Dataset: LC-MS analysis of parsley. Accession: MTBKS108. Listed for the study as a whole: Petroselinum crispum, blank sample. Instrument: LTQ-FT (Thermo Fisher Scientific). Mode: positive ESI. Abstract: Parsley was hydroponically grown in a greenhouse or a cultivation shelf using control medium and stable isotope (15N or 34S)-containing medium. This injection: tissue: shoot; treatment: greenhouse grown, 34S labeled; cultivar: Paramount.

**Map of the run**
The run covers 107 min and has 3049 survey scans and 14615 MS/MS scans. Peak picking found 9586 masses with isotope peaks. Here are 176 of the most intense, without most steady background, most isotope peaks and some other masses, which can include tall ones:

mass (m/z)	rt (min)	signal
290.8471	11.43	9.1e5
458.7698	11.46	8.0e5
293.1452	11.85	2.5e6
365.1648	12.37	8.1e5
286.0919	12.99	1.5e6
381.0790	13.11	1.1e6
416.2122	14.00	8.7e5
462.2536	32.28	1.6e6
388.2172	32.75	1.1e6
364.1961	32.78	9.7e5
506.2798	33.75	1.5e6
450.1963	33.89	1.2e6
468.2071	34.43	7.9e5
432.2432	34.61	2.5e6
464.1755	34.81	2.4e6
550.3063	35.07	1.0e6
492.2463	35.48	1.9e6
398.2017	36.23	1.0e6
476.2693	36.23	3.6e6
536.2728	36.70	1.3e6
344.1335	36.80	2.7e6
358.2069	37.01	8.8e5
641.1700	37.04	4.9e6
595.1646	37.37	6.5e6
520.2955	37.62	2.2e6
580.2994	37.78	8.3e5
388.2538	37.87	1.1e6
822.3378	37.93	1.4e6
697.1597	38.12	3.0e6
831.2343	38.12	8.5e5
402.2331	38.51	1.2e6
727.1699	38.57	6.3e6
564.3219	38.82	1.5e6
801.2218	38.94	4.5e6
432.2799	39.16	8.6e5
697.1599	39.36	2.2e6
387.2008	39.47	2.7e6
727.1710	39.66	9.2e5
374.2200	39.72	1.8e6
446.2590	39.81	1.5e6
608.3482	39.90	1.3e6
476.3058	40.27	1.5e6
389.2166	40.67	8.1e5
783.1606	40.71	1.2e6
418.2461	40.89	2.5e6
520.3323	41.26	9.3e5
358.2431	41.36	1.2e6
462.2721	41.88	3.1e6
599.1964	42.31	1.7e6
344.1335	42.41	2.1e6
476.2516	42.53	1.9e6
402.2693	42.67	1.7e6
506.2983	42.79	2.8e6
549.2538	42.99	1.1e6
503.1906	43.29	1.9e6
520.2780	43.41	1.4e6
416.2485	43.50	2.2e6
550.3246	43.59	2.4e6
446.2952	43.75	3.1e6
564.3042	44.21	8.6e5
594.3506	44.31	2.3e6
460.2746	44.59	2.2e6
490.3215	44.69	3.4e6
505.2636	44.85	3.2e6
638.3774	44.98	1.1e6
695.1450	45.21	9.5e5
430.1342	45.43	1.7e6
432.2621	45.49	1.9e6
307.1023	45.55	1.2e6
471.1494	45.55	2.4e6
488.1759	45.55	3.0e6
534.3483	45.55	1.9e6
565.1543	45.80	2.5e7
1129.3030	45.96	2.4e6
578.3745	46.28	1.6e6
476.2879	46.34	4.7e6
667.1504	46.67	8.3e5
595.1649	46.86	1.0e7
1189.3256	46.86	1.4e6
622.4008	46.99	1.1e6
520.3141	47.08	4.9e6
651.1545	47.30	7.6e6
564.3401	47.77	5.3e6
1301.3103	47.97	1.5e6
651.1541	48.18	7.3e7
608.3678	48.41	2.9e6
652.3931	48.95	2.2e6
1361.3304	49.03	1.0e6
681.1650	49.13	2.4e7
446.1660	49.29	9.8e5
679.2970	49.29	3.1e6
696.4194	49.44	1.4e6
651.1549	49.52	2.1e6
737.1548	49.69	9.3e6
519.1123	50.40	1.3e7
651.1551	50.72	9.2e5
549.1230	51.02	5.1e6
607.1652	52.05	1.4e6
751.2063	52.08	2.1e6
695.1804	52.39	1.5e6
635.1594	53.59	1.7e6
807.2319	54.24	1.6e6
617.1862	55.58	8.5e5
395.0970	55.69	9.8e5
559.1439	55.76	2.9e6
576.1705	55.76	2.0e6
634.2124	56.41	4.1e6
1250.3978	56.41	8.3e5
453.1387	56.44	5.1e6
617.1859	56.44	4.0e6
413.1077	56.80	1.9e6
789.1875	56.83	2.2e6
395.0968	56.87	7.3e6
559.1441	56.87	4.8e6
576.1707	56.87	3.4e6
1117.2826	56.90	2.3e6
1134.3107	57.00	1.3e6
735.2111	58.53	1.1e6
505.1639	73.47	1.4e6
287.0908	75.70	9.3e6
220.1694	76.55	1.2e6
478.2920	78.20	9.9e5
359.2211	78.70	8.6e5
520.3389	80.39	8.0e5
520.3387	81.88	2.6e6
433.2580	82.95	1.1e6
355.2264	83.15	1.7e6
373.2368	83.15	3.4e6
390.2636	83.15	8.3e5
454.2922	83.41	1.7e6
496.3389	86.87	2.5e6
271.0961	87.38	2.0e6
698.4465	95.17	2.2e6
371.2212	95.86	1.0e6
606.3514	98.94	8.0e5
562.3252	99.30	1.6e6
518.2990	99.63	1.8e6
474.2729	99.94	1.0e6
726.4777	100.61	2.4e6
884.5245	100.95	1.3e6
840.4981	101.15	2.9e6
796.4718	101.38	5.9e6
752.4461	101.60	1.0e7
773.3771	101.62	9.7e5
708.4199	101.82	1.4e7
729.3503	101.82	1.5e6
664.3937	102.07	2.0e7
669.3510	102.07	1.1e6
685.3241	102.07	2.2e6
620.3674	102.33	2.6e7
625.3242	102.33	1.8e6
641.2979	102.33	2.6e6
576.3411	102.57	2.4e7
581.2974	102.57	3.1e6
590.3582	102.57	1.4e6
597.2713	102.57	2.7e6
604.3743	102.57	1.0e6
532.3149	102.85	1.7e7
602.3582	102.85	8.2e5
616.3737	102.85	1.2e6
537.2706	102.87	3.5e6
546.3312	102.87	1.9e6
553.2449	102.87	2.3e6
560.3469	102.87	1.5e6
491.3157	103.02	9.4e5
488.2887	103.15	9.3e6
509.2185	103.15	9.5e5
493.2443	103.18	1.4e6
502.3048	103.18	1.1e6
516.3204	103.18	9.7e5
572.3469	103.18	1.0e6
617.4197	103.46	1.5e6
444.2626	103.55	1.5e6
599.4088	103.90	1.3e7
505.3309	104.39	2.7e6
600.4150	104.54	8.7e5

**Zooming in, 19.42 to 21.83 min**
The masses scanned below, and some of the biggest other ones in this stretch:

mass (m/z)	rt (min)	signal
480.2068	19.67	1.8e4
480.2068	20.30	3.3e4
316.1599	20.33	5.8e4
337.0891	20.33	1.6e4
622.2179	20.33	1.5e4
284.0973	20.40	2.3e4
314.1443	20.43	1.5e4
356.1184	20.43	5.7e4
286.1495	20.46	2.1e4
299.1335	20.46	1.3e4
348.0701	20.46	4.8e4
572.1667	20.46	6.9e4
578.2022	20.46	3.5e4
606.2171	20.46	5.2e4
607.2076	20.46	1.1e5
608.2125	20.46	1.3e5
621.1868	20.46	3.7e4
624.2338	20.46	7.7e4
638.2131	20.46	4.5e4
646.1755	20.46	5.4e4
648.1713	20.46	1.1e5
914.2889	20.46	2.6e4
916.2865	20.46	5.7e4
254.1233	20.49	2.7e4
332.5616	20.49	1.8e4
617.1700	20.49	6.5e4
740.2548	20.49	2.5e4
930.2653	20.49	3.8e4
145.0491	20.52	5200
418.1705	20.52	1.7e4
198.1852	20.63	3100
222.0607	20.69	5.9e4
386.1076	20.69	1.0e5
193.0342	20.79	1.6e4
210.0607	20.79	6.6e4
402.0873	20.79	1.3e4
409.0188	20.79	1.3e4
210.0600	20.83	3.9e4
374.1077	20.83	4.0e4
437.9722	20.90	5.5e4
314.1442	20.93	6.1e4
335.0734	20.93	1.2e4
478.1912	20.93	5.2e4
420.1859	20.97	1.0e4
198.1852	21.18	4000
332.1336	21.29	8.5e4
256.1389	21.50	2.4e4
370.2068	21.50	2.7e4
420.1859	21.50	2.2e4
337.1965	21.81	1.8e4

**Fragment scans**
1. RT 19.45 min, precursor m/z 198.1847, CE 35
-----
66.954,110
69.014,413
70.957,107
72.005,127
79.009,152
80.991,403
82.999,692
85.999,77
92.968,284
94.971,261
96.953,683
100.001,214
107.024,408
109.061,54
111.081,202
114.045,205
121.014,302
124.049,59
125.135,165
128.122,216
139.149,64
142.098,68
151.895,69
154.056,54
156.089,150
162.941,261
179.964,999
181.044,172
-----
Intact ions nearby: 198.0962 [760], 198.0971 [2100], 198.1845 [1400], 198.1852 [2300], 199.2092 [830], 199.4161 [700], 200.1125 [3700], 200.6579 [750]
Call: No formula scored well. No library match. The spectrum may be mixed.

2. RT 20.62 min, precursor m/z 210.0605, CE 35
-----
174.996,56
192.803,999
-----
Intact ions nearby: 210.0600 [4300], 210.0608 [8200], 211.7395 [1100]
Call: Ion formula C6H12NO7+; adduct and structure open. A better scan would help confirm this. Much of the strong signal is not assigned to this ion.

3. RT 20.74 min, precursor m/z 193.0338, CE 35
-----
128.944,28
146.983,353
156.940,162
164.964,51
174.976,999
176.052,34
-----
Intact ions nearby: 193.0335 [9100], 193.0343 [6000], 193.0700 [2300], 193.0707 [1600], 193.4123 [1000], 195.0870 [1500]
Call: Reads as inorganic or metal-containing ion. The spectrum may be mixed.

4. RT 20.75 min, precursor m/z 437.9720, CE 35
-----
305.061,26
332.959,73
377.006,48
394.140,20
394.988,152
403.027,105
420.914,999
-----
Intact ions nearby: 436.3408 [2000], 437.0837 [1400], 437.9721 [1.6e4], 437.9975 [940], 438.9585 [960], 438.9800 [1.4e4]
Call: Reads as inorganic or metal-containing ion. A better scan would help confirm this.

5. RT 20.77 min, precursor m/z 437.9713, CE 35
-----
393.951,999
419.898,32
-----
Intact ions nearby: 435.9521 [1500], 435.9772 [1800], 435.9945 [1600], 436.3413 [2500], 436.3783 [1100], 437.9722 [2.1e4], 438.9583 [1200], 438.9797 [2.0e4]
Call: Reads as inorganic or metal-containing ion. A better scan would help confirm this.

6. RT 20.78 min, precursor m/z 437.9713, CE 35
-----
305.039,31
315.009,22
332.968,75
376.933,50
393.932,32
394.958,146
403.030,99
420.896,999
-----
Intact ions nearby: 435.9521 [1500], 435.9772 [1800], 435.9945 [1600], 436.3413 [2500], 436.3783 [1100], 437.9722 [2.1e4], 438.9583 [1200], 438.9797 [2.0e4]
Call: Reads as inorganic or metal-containing ion.

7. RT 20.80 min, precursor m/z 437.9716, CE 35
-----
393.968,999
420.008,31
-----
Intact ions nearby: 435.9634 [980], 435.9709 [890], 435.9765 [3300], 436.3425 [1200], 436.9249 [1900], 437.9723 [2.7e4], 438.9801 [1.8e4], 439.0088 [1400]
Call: Reads as inorganic or metal-containing ion. A better scan would help confirm this.

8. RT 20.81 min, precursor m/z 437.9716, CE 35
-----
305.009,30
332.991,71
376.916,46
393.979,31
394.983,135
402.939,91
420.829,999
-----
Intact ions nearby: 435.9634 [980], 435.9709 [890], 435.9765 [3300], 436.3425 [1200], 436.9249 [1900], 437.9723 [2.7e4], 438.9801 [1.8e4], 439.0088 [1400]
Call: Reads as inorganic or metal-containing ion.

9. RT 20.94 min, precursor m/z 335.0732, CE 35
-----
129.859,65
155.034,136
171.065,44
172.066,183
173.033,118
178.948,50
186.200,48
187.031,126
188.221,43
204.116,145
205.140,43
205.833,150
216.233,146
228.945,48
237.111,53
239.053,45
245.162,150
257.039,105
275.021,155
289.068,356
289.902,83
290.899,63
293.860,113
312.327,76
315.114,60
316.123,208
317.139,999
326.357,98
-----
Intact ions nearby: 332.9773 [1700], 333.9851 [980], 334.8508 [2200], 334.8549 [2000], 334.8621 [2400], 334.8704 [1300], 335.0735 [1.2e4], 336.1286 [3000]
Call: Precursor loses CH2O2 to 289.068. No formula scored well. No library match.

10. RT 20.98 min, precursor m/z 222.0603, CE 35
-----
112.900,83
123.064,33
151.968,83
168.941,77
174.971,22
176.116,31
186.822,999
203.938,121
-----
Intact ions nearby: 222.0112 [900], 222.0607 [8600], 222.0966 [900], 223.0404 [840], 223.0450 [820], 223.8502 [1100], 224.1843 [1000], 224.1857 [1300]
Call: Ion formula probably C7H12NO7+. A better scan would help confirm this. Much of the strong signal is not assigned to this ion.

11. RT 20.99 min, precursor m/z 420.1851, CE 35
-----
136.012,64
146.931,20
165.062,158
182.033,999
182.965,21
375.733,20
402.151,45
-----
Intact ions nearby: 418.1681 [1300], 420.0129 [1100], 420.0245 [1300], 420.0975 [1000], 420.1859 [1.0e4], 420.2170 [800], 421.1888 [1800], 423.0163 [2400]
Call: No formula scored well. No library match.

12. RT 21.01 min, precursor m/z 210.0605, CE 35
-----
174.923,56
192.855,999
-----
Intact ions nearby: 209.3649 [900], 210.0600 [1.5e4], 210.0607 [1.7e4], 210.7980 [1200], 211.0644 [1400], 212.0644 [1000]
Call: Ion formula C6H12NO7+; adduct and structure open. A better scan would help confirm this. Much of the strong signal is not assigned to this ion. The spectrum may be mixed.

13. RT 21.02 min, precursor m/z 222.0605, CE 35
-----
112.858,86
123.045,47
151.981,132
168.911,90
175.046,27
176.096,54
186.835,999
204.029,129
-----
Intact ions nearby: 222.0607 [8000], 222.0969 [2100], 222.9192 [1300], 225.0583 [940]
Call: Ion formula probably C7H12NO7+. A better scan would help confirm this. Much of the strong signal is not assigned to this ion.

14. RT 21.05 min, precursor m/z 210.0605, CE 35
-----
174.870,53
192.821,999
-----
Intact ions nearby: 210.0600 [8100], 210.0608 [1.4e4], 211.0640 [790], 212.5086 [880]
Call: Ion formula C6H12NO7+; adduct and structure open. A better scan would help confirm this. Much of the strong signal is not assigned to this ion.

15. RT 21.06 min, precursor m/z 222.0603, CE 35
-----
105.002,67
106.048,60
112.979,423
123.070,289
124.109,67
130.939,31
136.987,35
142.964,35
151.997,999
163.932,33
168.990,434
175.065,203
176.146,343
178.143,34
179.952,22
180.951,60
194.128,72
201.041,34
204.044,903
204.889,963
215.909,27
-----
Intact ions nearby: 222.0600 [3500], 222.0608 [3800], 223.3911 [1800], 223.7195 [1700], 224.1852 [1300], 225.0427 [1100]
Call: Ion formula probably C7H12NO7+. A better scan would help confirm this. Much of the strong signal is not assigned to this ion.

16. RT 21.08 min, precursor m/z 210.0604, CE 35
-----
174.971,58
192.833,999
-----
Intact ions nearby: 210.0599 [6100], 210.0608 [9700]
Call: Ion formula C6H12NO7+; adduct and structure open. A better scan would help confirm this. Much of the strong signal is not assigned to this ion.

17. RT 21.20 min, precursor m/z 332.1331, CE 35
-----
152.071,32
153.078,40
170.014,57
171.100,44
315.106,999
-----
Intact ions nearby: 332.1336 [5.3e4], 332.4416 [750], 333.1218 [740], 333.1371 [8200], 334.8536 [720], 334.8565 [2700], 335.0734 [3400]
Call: Precursor loses NH3 to 315.106. No formula scored well. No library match.

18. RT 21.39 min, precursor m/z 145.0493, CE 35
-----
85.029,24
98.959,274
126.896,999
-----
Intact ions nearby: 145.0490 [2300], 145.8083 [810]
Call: Ion formula probably C6H9O4+. Much of the strong signal is not assigned to this ion.

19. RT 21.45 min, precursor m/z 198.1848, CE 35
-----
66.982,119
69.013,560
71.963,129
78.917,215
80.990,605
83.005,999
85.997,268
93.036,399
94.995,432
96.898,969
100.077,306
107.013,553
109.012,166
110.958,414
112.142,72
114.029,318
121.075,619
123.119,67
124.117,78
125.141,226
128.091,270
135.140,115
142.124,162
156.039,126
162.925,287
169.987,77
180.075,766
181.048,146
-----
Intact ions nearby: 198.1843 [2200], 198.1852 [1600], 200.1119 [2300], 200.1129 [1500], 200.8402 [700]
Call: Ion formula probably C12H24NO+. Much of the strong signal is not assigned to this ion.

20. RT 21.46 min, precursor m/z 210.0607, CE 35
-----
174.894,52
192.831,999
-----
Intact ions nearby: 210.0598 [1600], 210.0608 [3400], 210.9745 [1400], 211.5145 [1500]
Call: Ion formula C6H12NO7+; adduct and structure open. A better scan would help confirm this. Much of the strong signal is not assigned to this ion.

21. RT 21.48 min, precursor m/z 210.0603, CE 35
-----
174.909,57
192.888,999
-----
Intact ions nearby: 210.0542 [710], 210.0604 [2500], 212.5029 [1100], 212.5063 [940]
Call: Ion formula C6H12NO7+; adduct and structure open. A better scan would help confirm this. Much of the strong signal is not assigned to this ion.

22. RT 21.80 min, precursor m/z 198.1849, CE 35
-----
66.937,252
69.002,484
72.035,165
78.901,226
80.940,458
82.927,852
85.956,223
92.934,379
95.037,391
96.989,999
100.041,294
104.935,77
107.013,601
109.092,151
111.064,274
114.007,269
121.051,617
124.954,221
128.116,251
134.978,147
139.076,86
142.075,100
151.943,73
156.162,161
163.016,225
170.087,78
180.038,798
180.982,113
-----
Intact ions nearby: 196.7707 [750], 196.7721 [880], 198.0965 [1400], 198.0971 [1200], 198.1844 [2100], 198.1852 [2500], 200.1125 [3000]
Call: Ion formula probably C12H24NO+. Much of the strong signal is not assigned to this ion. The spectrum may be mixed.

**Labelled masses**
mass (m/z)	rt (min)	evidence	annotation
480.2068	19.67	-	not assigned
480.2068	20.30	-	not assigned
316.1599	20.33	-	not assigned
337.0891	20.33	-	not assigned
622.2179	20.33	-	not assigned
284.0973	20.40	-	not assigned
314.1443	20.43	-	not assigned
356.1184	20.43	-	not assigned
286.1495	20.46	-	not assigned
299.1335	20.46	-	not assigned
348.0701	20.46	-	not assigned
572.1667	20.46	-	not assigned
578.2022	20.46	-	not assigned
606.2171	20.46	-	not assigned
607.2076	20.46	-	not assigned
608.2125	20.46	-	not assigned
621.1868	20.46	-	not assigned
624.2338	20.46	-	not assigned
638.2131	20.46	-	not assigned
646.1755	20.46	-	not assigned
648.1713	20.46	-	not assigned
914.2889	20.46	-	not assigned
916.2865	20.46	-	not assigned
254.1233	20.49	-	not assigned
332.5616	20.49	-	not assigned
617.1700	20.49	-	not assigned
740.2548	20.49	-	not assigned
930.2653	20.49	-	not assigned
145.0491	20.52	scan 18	tentatively C6H9O4+ (the spectrum may be mixed)
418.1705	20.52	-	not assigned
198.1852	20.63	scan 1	not assigned
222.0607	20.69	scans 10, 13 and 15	tentatively C7H12NO7+ (the spectrum may be mixed)
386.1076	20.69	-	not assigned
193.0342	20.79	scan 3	probably an inorganic or metal-containing ion
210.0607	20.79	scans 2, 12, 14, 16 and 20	probably C6H12NO7+ (the spectrum may be mixed)
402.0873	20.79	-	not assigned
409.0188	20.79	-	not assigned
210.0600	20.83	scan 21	probably C6H12NO7+ (the spectrum may be mixed)
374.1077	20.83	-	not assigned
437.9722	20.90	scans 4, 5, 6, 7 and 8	probably an inorganic or metal-containing ion
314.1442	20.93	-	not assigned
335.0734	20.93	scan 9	not assigned
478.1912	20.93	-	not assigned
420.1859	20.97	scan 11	not assigned
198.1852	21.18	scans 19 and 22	tentatively C12H24NO+ (the spectrum may be mixed)
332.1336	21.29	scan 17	not assigned
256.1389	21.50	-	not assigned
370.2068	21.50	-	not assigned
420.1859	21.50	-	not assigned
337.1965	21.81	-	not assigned